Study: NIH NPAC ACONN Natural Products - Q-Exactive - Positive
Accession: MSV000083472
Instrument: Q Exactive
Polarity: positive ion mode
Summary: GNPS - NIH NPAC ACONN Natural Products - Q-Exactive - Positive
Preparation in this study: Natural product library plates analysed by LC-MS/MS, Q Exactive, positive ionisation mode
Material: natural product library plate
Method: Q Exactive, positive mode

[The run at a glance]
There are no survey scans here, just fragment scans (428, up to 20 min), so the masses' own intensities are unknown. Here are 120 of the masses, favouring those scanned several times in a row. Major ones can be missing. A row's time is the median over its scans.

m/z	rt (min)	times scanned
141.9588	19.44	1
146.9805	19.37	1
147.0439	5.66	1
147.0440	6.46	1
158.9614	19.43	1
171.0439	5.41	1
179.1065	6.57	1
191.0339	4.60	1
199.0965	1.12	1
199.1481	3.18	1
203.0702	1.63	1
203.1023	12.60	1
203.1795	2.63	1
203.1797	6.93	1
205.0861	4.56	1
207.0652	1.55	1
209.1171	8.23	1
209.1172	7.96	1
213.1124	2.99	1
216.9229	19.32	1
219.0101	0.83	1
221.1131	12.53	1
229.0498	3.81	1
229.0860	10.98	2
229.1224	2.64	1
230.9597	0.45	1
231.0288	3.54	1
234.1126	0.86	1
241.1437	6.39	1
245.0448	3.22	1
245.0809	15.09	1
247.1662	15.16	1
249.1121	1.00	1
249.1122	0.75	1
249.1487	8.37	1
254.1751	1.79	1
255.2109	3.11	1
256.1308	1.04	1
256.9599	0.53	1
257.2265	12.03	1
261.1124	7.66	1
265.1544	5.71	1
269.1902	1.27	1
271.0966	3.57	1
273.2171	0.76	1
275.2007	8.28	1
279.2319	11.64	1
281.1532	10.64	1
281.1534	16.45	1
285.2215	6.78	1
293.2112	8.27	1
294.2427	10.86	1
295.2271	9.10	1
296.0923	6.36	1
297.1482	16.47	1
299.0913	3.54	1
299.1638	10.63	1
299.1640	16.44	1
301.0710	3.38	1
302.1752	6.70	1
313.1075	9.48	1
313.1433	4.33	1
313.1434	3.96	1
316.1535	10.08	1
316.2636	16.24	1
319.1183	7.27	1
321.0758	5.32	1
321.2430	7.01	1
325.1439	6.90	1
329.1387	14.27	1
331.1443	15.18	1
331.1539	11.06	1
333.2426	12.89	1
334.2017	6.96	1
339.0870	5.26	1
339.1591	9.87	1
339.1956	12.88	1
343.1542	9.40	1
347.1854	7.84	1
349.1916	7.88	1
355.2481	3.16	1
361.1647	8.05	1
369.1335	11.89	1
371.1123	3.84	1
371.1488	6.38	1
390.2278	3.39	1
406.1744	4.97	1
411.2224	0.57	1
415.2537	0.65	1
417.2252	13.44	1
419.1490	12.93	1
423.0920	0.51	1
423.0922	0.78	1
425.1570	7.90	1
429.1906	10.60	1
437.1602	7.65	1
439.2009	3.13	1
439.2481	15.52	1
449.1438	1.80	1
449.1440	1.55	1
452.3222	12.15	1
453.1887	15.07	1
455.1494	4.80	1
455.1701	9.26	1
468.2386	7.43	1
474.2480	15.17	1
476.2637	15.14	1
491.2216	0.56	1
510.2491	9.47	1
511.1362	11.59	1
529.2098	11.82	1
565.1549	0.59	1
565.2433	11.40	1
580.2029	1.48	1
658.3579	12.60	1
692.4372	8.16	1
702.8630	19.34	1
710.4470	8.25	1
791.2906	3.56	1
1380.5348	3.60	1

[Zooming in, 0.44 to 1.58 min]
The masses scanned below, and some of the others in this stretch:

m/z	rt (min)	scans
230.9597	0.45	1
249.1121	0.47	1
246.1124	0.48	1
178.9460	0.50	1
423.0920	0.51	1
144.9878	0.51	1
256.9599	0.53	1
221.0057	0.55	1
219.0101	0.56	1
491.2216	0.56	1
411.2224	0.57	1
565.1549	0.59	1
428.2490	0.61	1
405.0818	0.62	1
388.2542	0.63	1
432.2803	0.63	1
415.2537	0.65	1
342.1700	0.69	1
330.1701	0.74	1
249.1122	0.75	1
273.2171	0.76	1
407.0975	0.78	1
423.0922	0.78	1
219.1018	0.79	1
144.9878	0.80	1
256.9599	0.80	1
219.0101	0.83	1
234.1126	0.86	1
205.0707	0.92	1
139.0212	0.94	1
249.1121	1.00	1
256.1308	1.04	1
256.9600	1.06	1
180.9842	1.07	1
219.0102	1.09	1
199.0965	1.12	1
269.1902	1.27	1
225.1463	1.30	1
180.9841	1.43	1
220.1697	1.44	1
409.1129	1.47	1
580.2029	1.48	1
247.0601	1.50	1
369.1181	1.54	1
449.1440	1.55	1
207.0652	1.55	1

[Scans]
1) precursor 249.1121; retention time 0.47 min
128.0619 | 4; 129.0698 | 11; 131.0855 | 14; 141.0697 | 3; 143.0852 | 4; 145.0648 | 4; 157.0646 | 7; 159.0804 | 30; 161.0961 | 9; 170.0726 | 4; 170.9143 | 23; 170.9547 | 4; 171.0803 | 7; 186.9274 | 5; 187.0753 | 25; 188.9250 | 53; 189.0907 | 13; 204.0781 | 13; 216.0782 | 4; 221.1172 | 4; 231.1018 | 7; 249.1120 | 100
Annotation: Ion formula C14H17O4+; adduct and structure open.
Assigned peaks: 129.0698 C10H9+ | 131.0855 C10H11+ | 141.0697 C11H9+ | 143.0852 C11H11+ | 145.0648 C10H9O+ | 157.0646 C11H9O+ (C3H8O3 lost) | 159.0804 C11H11O+ (C3H6O3 lost) | 161.0961 C11H13O+ (C3H4O3 lost) | 171.0803 C12H11O+ (C2H6O3 lost) | 187.0753 C12H11O2+ (C2H6O2 lost) | 189.0907 C12H13O2+ (C2H4O2 lost) | 204.0781 C12H12O3+• | 221.1172 C13H17O3+ (CO lost) | 231.1018 C14H15O3+ (H2O lost) | 249.1120 precursor

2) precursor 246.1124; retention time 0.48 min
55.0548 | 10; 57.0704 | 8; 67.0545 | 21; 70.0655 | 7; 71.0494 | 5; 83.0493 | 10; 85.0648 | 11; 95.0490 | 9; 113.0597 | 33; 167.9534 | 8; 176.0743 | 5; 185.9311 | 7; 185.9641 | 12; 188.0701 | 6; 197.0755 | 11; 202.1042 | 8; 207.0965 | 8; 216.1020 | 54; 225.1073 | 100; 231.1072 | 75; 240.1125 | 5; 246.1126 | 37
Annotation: Losses from the precursor: CH2O to 216.1020. Fragments with one fitting formula: 113.0597 C6H9O2+, 95.0490 C6H7O+, 85.0648 C5H9O+, 83.0493 C5H7O+, 71.0494 C4H7O+, 70.0655 C4H8N+, 67.0545 C5H7+. No formula scored well. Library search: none.

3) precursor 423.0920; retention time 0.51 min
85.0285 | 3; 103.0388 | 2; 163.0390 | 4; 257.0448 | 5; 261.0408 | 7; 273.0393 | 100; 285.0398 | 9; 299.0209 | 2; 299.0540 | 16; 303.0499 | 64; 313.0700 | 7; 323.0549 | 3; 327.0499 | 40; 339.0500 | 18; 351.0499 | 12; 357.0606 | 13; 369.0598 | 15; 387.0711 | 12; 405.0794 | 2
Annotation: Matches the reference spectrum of Mangiferin. Formula C19H18O11, ion [M+H]+, structure O=c1c2cc(O)c(O)cc2oc2cc(O)c(C3OC(CO)C(O)C(O)C3O)c(O)c12. The spectrum does not separate it from 2-C-beta-Glucofuranosylmangiferin (O=c1c2cc(O)c(O)cc2oc2cc(O)c(C3OC(C(O)CO)C(O)C3O)c(O)c12). Class: Organoheterocyclic compounds > Benzopyrans.
Assigned peaks: 257.0448 C14H9O5+ | 273.0393 C14H9O6+ | 285.0398 C15H9O6+ | 299.0540 C16H11O6+ | 303.0499 C15H11O7+ | 313.0700 C17H13O6+ | 323.0549 C18H11O6+ | 327.0499 C17H11O7+ | 339.0500 C18H11O7+ | 351.0499 C19H11O7+ | 357.0606 C18H13O8+ | 369.0598 C19H13O8+ (3 H2O lost) | 387.0711 C19H15O9+ (2 H2O lost)

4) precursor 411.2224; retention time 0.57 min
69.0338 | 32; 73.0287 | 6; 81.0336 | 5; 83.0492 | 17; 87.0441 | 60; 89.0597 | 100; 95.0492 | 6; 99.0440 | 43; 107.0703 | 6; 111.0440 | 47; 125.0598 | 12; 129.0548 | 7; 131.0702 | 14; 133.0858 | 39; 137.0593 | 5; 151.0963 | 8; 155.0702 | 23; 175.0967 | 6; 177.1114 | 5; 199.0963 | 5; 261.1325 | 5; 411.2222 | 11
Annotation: Ion C18H35O10+, likely [M+H]+ of C18H34O10; structure open.
Assigned peaks: 69.0338 C4H5O+ | 73.0287 C3H5O2+ | 81.0336 C5H5O+ | 83.0492 C5H7O+ | 87.0441 C4H7O2+ | 89.0597 C4H9O2+ | 95.0492 C6H7O+ | 99.0440 C5H7O2+ | 107.0703 C4H11O3+ | 111.0440 C6H7O2+ | 125.0598 C7H9O2+ | 129.0548 C6H9O3+ | 131.0702 C6H11O3+ | 133.0858 C6H13O3+ | 137.0593 C8H9O2+ | 151.0963 C6H15O4+ | 155.0702 C8H11O3+ | 175.0967 C8H15O4+ | 177.1114 C8H17O4+ | 199.0963 C10H15O4+ | 261.1325 C12H21O6+ | 411.2222 precursor
Possible structures for C18H34O10 [M+H]+ (probability): OCCOCCOCCOC1COC2C(OCCOCCOCCO)COC12 (in silico) 10% | not listed 90%

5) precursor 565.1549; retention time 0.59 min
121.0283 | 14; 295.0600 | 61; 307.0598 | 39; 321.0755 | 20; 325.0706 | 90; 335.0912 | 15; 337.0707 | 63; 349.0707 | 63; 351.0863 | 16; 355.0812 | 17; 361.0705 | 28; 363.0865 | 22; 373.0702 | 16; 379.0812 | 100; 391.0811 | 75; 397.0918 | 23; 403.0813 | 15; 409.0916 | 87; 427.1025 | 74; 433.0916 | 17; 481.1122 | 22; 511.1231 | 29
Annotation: Isoschaftoside, C26H28O14, [M+H]+, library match (level 2). SMILES O=c1cc(-c2ccc(O)cc2)oc2c(C3OC(CO)C(O)C(O)C3O)c(O)c(C3OCC(O)C(O)C3O)c(O)c12 Ambiguous: Schaftoside (O=c1cc(-c2ccc(O)cc2)oc2c(C3OCC(O)C(O)C3O)c(O)c(C3OC(CO)C(O)C(O)C3O)c(O)c12) fits too. Class: Phenylpropanoids and polyketides > Flavonoids.
Assigned peaks: 121.0283 C7H5O2+ | 295.0600 C17H11O5+ | 307.0598 C18H11O5+ | 321.0755 C19H13O5+ | 325.0706 C18H13O6+ | 335.0912 C20H15O5+ | 337.0707 C19H13O6+ | 351.0863 C20H15O6+ | 355.0812 C19H15O7+ | 397.0918 C21H17O8+ | 403.0813 C23H15O7+ | 427.1025 C22H19O9+ | 433.0916 C24H17O8+ | 481.1122 C25H21O10+ | 511.1231 C26H23O11+ (3 H2O lost)

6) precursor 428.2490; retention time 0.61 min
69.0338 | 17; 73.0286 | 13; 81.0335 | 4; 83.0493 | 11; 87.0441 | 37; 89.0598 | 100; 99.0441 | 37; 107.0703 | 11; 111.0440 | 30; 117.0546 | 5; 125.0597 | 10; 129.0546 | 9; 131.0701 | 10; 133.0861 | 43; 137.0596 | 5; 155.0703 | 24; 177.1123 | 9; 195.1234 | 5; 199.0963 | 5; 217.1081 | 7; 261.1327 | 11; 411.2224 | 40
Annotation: Elutes with scan 4, and together they fit one molecule, C18H34O10, as [M+H]+ there and [M+NH4]+ here. The ion is then C18H38NO10+.
Assigned peaks: 69.0338 C4H5O+ | 73.0286 C3H5O2+ | 81.0335 C5H5O+ | 83.0493 C5H7O+ | 87.0441 C4H7O2+ | 89.0598 C4H9O2+ | 99.0441 C5H7O2+ | 107.0703 C4H11O3+ | 111.0440 C6H7O2+ | 117.0546 C5H9O3+ | 125.0597 C7H9O2+ | 129.0546 C6H9O3+ | 131.0701 C6H11O3+ | 133.0861 C6H13O3+ | 137.0596 C8H9O2+ | 155.0703 C8H11O3+ | 177.1123 C8H17O4+ | 195.1234 C8H19O5+ | 199.0963 C10H15O4+ | 411.2224 C18H35O10+ (NH3 lost)

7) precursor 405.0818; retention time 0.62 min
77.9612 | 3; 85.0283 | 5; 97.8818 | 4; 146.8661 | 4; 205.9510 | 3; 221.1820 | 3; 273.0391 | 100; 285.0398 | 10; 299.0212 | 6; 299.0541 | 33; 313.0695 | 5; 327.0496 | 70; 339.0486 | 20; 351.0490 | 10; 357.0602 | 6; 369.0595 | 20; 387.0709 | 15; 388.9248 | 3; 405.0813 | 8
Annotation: Neutral formula C19H18O11 ([M+H-H2O]+); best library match Mangiferin, SMILES O=c1c2cc(O)c(O)cc2oc2cc(O)c(C3OC(CO)C(O)C(O)C3O)c(O)c12. Isomers are not excluded. Belongs to Organoheterocyclic compounds / Benzopyrans.
Assigned peaks: 273.0391 C14H9O6+ | 285.0398 C15H9O6+ | 299.0541 C16H11O6+ | 327.0496 C17H11O7+ (C2H6O3 lost) | 351.0490 C19H11O7+ (3 H2O lost) | 357.0602 C18H13O8+ (CH4O2 lost) | 369.0595 C19H13O8+ (2 H2O lost) | 387.0709 C19H15O9+ (H2O lost) | 405.0813 precursor

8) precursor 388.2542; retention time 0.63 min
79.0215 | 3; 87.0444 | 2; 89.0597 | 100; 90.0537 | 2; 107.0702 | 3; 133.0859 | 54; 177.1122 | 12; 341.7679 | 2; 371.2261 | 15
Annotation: [M+NH4]+ of C16H34O9, probably Octaethylene glycol, OCCOCCOCCOCCOCCOCCOCCOCCO. Class: Organooxygen compounds.
Assigned peaks: 89.0597 C4H9O2+ | 133.0859 C6H13O3+ | 177.1122 C8H17O4+
Possible structures for C16H34O9 [M+NH4]+ (probability): Octaethylene glycol, OCCOCCOCCOCCOCCOCCOCCOCCO 89% | not listed 11%

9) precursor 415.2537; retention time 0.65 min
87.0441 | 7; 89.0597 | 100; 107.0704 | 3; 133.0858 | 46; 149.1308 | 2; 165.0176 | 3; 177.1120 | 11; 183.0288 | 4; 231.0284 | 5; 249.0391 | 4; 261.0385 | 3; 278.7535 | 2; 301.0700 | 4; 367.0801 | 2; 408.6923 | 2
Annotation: Best structure, with high confidence: Nonaethylene glycol, OCCOCCOCCOCCOCCOCCOCCOCCOCCO (C18H38O10, [M+H]+). Class: Organooxygen compounds.
Assigned peaks: 87.0441 C4H7O2+ | 89.0597 C4H9O2+ | 133.0858 C6H13O3+ | 177.1120 C8H17O4+ | 183.0288 C8H7O5+
Possible structures for C18H38O10 [M+H]+ (probability): Nonaethylene glycol, OCCOCCOCCOCCOCCOCCOCCOCCOCCO 91% | not listed 9%

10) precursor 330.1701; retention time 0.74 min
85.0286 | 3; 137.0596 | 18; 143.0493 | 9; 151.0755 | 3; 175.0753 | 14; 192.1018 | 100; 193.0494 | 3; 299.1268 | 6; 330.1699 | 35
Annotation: Neutral formula C19H23NO4 ([M+H]+); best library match Reticuline, SMILES COc1ccc(CC2c3cc(O)c(OC)cc3CCN2C)cc1O. Compound class: Organoheterocyclic compounds / Isoquinolines and derivatives.
Assigned peaks: 137.0596 C8H9O2+ | 143.0493 C10H7O+ | 151.0755 C9H11O2+ | 175.0753 C11H11O2+ | 192.1018 C11H14NO2+ | 299.1268 C18H19O4+ (CH5N lost) | 330.1699 precursor

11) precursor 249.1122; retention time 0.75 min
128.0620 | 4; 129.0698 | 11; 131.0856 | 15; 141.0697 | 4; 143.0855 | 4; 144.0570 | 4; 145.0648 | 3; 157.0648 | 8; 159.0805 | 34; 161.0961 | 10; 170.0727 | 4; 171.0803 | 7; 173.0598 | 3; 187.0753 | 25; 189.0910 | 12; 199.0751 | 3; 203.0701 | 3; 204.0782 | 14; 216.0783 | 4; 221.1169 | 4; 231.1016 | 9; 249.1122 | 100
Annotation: Ion formula C14H17O4+; adduct and structure open.
Assigned peaks: 128.0620 C10H8+• | 129.0698 C10H9+ | 131.0856 C10H11+ | 141.0697 C11H9+ | 143.0855 C11H11+ | 144.0570 C10H8O+• | 145.0648 C10H9O+ | 157.0648 C11H9O+ (C3H8O3 lost) | 159.0805 C11H11O+ (C3H6O3 lost) | 161.0961 C11H13O+ (C3H4O3 lost) | 170.0727 C12H10O+• | 171.0803 C12H11O+ (C2H6O3 lost) | 173.0598 C11H9O2+ (C3H8O2 lost) | 187.0753 C12H11O2+ (C2H6O2 lost) | 189.0910 C12H13O2+ (C2H4O2 lost) | 199.0751 C13H11O2+ | 203.0701 C12H11O3+ (C2H6O lost) | 204.0782 C12H12O3+• | 216.0783 C13H12O3+• | 221.1169 C13H17O3+ (CO lost) | 231.1016 C14H15O3+ (H2O lost) | 249.1122 precursor

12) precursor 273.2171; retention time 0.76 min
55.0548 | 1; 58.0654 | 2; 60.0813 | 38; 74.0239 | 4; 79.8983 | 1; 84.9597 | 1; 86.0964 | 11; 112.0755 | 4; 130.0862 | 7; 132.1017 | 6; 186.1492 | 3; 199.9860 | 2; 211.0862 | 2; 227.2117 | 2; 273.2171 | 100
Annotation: Ion formula C14H29N2O3+; adduct and structure open. Class: Carboxylic acids and derivatives.
Assigned peaks: 58.0654 C3H8N+ | 60.0813 C3H10N+ | 74.0239 C2H4NO2+ | 86.0964 C5H12N+ | 112.0755 C6H10NO+ | 130.0862 C6H12NO2+ | 132.1017 C6H14NO2+ | 186.1492 C10H20NO2+ (C4H9NO lost) | 227.2117 C13H27N2O+ (CH2O2 lost) | 273.2171 precursor

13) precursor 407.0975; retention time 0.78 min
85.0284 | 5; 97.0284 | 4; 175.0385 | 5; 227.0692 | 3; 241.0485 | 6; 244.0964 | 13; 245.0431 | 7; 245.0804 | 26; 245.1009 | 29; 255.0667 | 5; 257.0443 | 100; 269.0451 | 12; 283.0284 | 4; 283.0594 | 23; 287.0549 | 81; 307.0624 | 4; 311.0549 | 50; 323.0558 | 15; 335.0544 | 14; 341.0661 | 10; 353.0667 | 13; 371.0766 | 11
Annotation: Ion C19H19O10+, likely [M+H]+ of C19H18O10; structure open. Class: Benzopyrans.
Assigned peaks: 85.0284 C4H5O2+ | 175.0385 C10H7O3+ | 245.0804 C14H13O4+ | 257.0443 C14H9O5+ | 269.0451 C15H9O5+ | 283.0594 C16H11O5+ | 287.0549 C15H11O6+ | 311.0549 C17H11O6+ | 323.0558 C18H11O6+ | 335.0544 C19H11O6+ | 341.0661 C18H13O7+ | 371.0766 C19H15O8+ (2 H2O lost)

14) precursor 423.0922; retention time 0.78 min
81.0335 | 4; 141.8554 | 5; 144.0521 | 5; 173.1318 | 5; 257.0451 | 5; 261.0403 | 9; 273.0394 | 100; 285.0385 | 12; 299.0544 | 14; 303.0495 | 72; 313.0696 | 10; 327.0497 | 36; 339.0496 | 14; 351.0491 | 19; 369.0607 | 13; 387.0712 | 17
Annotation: Neutral formula C19H18O11 ([M+H]+); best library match Mangiferin, SMILES O=c1c2cc(O)c(O)cc2oc2cc(O)c(C3OC(CO)C(O)C(O)C3O)c(O)c12. Ambiguous: 2-C-beta-Glucofuranosylmangiferin (O=c1c2cc(O)c(O)cc2oc2cc(O)c(C3OC(C(O)CO)C(O)C3O)c(O)c12) fits too. (Organoheterocyclic compounds / Benzopyrans).
Assigned peaks: 261.0403 C13H9O6+ | 273.0394 C14H9O6+ | 285.0385 C15H9O6+ | 299.0544 C16H11O6+ | 303.0495 C15H11O7+ | 327.0497 C17H11O7+ | 339.0496 C18H11O7+ | 351.0491 C19H11O7+ | 369.0607 C19H13O8+ (3 H2O lost) | 387.0712 C19H15O9+ (2 H2O lost)

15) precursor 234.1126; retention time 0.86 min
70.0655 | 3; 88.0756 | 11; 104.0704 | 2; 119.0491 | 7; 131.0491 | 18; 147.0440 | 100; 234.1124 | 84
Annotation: Ion formula C13H16NO3+; adduct and structure open.
Assigned peaks: 88.0756 C4H10NO+ | 119.0491 C8H7O+ | 131.0491 C9H7O+ | 147.0440 C9H7O2+ (C4H9NO lost) | 234.1124 precursor
Possible structures for C13H15NO3 [M+H]+ (probability): N-(3-hydroxycyclobutyl)-3-(4-hydroxyphenyl)prop-2-enamide, O=C(C=Cc1ccc(O)cc1)NC1CC(O)C1 42% | 3-(4-hydroxyphenyl)-1-morpholin-4-ylprop-2-en-1-one, O=C(C=Cc1ccc(O)cc1)N1CCOCC1 5% | not listed 53%

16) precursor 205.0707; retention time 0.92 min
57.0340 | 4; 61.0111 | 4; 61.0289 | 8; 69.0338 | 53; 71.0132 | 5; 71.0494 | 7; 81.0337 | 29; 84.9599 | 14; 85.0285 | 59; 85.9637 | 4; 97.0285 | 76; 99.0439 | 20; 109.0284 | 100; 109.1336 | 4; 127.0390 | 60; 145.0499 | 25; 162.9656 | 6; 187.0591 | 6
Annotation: Ion formula C8H13O6+; adduct and structure open.
Assigned peaks: 57.0340 C3H5O+ | 61.0289 C2H5O2+ | 69.0338 C4H5O+ | 71.0132 C3H3O2+ | 71.0494 C4H7O+ | 81.0337 C5H5O+ | 85.0285 C4H5O2+ | 97.0285 C5H5O2+ | 99.0439 C5H7O2+ | 109.0284 C6H5O2+ | 127.0390 C6H7O3+ (C2H6O3 lost) | 145.0499 C6H9O4+ (C2H4O2 lost) | 187.0591 C8H11O5+ (H2O lost)

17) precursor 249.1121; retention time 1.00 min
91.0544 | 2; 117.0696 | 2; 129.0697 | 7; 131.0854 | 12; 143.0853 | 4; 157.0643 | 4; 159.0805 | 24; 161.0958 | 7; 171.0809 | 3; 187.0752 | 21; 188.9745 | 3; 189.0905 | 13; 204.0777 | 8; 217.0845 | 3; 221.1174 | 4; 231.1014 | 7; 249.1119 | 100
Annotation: Ion formula C14H17O4+; adduct and structure open.
Assigned peaks: 91.0544 C7H7+ | 117.0696 C9H9+ | 129.0697 C10H9+ | 131.0854 C10H11+ | 143.0853 C11H11+ | 157.0643 C11H9O+ (C3H8O3 lost) | 159.0805 C11H11O+ (C3H6O3 lost) | 161.0958 C11H13O+ (C3H4O3 lost) | 171.0809 C12H11O+ (C2H6O3 lost) | 187.0752 C12H11O2+ (C2H6O2 lost) | 189.0905 C12H13O2+ (C2H4O2 lost) | 204.0777 C12H12O3+• | 221.1174 C13H17O3+ (CO lost) | 231.1014 C14H15O3+ (H2O lost) | 249.1119 precursor

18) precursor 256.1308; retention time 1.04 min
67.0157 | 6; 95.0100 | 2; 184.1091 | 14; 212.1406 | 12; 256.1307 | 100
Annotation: Ion C14H19NNaO2+, likely [M+Na]+ of C14H19NO2; structure open.
Assigned peaks: 67.0157 C2H4NaO+ | 95.0100 C3H4NaO2+ | 184.1091 C11H15NNa+ (C3H4O2 lost) | 212.1406 C13H19NNa+ (CO2 lost) | 256.1307 precursor

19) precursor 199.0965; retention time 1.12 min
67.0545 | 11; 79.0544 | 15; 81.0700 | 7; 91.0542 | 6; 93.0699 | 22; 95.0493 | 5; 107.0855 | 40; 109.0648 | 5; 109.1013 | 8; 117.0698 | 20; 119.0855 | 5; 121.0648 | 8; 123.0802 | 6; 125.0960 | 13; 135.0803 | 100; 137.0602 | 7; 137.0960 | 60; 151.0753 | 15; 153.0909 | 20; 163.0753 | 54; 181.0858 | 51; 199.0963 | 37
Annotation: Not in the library, but it fragments like Loliolide (CC1(C)CC(O)CC2(C)OC(=O)C=C12) offset by +1.9793 = +O -CH2. Likely C10H14O4, observed as [M+H]+. The link is tentative.
Assigned peaks: 79.0544 C6H7+ | 81.0700 C6H9+ | 91.0542 C7H7+ | 93.0699 C7H9+ | 95.0493 C6H7O+ | 107.0855 C8H11+ (C2H4O4 lost) | 109.0648 C7H9O+ (C3H6O3 lost) | 109.1013 C8H13+ (C2H2O4 lost) | 119.0855 C9H11+ (CH4O4 lost) | 121.0648 C8H9O+ (C2H6O3 lost) | 123.0802 C8H11O+ (C2H4O3 lost) | 125.0960 C8H13O+ (C2H2O3 lost) | 135.0803 C9H11O+ (CH2O2 + H2O lost) | 137.0602 C8H9O2+ (C2H6O2 lost) | 137.0960 C9H13O+ (CH2O3 lost) | 151.0753 C9H11O2+ (CH4O2 lost) | 153.0909 C9H13O2+ (CH2O2 lost) | 163.0753 C10H11O2+ (2 H2O lost) | 181.0858 C10H13O3+ (H2O lost) | 199.0963 precursor

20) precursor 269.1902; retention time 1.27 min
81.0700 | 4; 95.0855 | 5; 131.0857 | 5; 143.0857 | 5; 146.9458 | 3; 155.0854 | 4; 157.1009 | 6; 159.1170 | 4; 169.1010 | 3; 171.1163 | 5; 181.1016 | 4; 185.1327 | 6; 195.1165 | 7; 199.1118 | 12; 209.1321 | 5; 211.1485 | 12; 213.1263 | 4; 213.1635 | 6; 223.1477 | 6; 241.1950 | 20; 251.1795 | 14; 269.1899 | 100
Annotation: Ion formula C19H25O+; adduct and structure open.
Assigned peaks: 81.0700 C6H9+ | 95.0855 C7H11+ | 131.0857 C10H11+ | 143.0857 C11H11+ | 155.0854 C12H11+ | 157.1009 C12H13+ | 159.1170 C12H15+ | 169.1010 C13H13+ | 171.1163 C13H15+ (C6H10O lost) | 181.1016 C14H13+ (C5H12O lost) | 185.1327 C14H17+ (C5H8O lost) | 195.1165 C15H15+ (C4H10O lost) | 199.1118 C14H15O+ (C5H10 lost) | 209.1321 C16H17+ (C3H8O lost) | 211.1485 C16H19+ (C3H6O lost) | 213.1635 C16H21+ (C3H4O lost) | 223.1477 C17H19+ (C2H6O lost) | 241.1950 C18H25+ (CO lost) | 251.1795 C19H23+ (H2O lost) | 269.1899 precursor

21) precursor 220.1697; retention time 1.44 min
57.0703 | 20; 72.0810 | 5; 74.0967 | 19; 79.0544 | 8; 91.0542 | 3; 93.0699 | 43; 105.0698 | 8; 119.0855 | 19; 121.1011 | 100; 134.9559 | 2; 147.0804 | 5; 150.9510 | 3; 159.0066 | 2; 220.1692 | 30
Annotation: Ion formula C14H22NO+; adduct and structure open.
Assigned peaks: 57.0703 C4H9+ | 72.0810 C4H10N+ | 74.0967 C4H12N+ | 79.0544 C6H7+ | 93.0699 C7H9+ | 105.0698 C8H9+ | 119.0855 C9H11+ | 121.1011 C9H13+ (C5H9NO lost) | 147.0804 C10H11O+ (C4H11N lost) | 220.1692 precursor

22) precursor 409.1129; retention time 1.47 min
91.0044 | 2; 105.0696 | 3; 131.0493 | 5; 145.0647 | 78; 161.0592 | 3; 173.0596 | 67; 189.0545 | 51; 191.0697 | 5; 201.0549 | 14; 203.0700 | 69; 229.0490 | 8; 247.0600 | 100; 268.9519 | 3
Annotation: Ion C19H21O10+, likely [M+H]+ of C19H20O10; structure open.
Assigned peaks: 131.0493 C9H7O+ | 145.0647 C10H9O+ | 173.0596 C11H9O2+ | 189.0545 C11H9O3+ | 191.0697 C11H11O3+ | 201.0549 C12H9O3+ | 203.0700 C12H11O3+ | 229.0490 C13H9O4+ | 247.0600 C13H11O5+

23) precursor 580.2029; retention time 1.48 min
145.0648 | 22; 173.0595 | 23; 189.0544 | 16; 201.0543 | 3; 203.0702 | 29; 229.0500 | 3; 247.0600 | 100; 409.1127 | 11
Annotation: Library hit: alpha-peltatin-beta-D-glucoside; C27H30O13; [M+NH4]+; COc1cc(C2c3cc4c(c(OC5OC(CO)C(O)C(O)C5O)c3CC3COC(=O)C32)OCO4)cc(OC)c1O. Isomers are not excluded. Compound class: Lignans, neolignans and related compounds / Lignan glycosides.
Assigned peaks: 145.0648 C10H9O+ | 173.0595 C11H9O2+ | 189.0544 C11H9O3+ | 203.0702 C12H11O3+ | 247.0600 C13H11O5+ | 409.1127 C19H21O10+

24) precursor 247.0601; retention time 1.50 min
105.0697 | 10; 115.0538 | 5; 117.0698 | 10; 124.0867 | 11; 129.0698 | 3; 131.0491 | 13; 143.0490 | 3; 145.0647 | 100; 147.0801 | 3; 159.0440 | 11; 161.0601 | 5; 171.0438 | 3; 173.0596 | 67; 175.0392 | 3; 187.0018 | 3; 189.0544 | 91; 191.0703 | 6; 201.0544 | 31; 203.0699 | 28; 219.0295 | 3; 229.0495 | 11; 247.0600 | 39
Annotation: Ion formula C13H11O5+; adduct and structure open.
Assigned peaks: 115.0538 C9H7+ | 117.0698 C9H9+ | 131.0491 C9H7O+ | 145.0647 C10H9O+ | 159.0440 C10H7O2+ (C3H4O3 lost) | 161.0601 C10H9O2+ (C3H2O3 lost) | 173.0596 C11H9O2+ (C2H2O3 lost) | 189.0544 C11H9O3+ (C2H2O2 lost) | 191.0703 C11H11O3+ (C2O2 lost) | 201.0544 C12H9O3+ (CH2O2 lost) | 203.0699 C12H11O3+ (CO2 lost) | 229.0495 C13H9O4+ (H2O lost) | 247.0600 precursor

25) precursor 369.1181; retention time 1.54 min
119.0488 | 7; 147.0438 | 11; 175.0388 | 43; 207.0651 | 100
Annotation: Ion formula C17H21O9+; adduct and structure open. Class: Cinnamic acids and derivatives.
Assigned peaks: 119.0488 C8H7O+ | 147.0438 C9H7O2+ | 175.0388 C10H7O3+ | 207.0651 C11H11O4+

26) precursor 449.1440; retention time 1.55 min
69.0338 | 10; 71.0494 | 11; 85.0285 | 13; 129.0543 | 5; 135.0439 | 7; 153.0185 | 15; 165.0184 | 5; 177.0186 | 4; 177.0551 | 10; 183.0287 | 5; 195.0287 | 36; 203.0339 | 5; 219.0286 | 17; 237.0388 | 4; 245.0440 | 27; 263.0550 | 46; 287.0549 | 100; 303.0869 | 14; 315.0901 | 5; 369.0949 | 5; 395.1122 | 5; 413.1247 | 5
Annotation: Ion C22H25O10+, likely [M+H]+ of C22H24O10; structure open. Class: Flavonoids.
Assigned peaks: 69.0338 C4H5O+ | 71.0494 C4H7O+ | 85.0285 C4H5O2+ | 129.0543 C6H9O3+ | 135.0439 C8H7O2+ | 153.0185 C7H5O4+ | 165.0184 C8H5O4+ | 177.0186 C9H5O4+ | 177.0551 C10H9O3+ | 183.0287 C8H7O5+ | 195.0287 C9H7O5+ | 203.0339 C11H7O4+ | 219.0286 C11H7O5+ | 245.0440 C13H9O5+ | 263.0550 C13H11O6+ | 287.0549 C15H11O6+ | 303.0869 C16H15O6+ | 395.1122 C22H19O7+ (3 H2O lost)

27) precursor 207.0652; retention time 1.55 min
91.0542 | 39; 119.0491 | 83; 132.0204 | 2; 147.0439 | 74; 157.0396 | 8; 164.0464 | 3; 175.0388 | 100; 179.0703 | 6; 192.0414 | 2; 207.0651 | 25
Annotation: Ion formula C11H11O4+; adduct and structure open. Class: Cinnamic acids and derivatives.
Assigned peaks: 91.0542 C7H7+ | 119.0491 C8H7O+ (C3H4O3 lost) | 147.0439 C9H7O2+ (C2H4O2 lost) | 175.0388 C10H7O3+ (CH4O lost) | 179.0703 C10H11O3+ (CO lost) | 207.0651 precursor

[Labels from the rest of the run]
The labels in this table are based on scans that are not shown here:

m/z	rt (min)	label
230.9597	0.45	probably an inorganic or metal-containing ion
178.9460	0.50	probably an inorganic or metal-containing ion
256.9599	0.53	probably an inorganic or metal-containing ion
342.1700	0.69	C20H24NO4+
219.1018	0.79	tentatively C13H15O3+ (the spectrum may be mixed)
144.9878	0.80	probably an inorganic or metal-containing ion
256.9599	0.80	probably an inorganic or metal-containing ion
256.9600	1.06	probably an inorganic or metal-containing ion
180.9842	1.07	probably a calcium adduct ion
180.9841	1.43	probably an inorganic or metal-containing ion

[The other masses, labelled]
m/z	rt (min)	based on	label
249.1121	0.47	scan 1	C14H17O4+
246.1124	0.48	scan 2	not assigned
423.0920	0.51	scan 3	putatively Mangiferin or an isomer, C19H18O11 [M+H]+
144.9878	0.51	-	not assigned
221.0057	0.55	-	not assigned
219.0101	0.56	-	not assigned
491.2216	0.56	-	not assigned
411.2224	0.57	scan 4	probably C18H34O10 [M+H]+
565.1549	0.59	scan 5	putatively Isoschaftoside or an isomer, C26H28O14 [M+H]+
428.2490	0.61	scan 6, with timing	probably [M+NH4]+ of the molecule that gives 411.2224 (C18H34O10)
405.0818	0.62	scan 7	putatively Mangiferin, C19H18O11 [M+H-H2O]+
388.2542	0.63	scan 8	likely Octaethylene glycol, C16H34O9 [M+NH4]+, usually a lab contaminant
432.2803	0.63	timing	probably [M+NH4]+ of the molecule that gives 415.2537 (Nonaethylene glycol), usually a lab contaminant
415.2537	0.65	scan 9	Nonaethylene glycol, C18H38O10 [M+H]+, usually a lab contaminant
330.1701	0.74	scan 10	putatively Reticuline, C19H23NO4 [M+H]+
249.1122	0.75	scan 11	C14H17O4+
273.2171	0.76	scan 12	C14H29N2O3+
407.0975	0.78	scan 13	probably C19H18O10 [M+H]+
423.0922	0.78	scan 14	putatively Mangiferin or an isomer, C19H18O11 [M+H]+
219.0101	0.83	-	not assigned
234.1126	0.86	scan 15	C13H16NO3+
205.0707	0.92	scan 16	C8H13O6+
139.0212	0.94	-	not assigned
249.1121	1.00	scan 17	C14H17O4+
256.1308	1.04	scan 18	probably C14H19NO2 [M+Na]+
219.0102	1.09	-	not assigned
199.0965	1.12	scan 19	probably C10H14O4 [M+H]+
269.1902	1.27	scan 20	C19H25O+
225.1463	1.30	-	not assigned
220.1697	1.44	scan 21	C14H22NO+
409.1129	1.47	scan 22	probably C19H20O10 [M+H]+
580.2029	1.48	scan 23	putatively alpha-peltatin-beta-D-glucoside or an isomer, C27H30O13 [M+NH4]+
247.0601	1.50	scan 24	C13H11O5+
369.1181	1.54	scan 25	C17H21O9+
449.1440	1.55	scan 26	probably C22H24O10 [M+H]+
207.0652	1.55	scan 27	C11H11O4+

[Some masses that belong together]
- At 0.57 min, 2 masses probably come from one molecule, C18H34O10: 411.2224 [M+H]+ and 428.2490 [M+NH4]+.
- At 0.65 min, 2 masses probably come from one molecule, Nonaethylene glycol (C18H38O10), usually a lab contaminant: 415.2537 [M+H]+ and 432.2803 [M+NH4]+.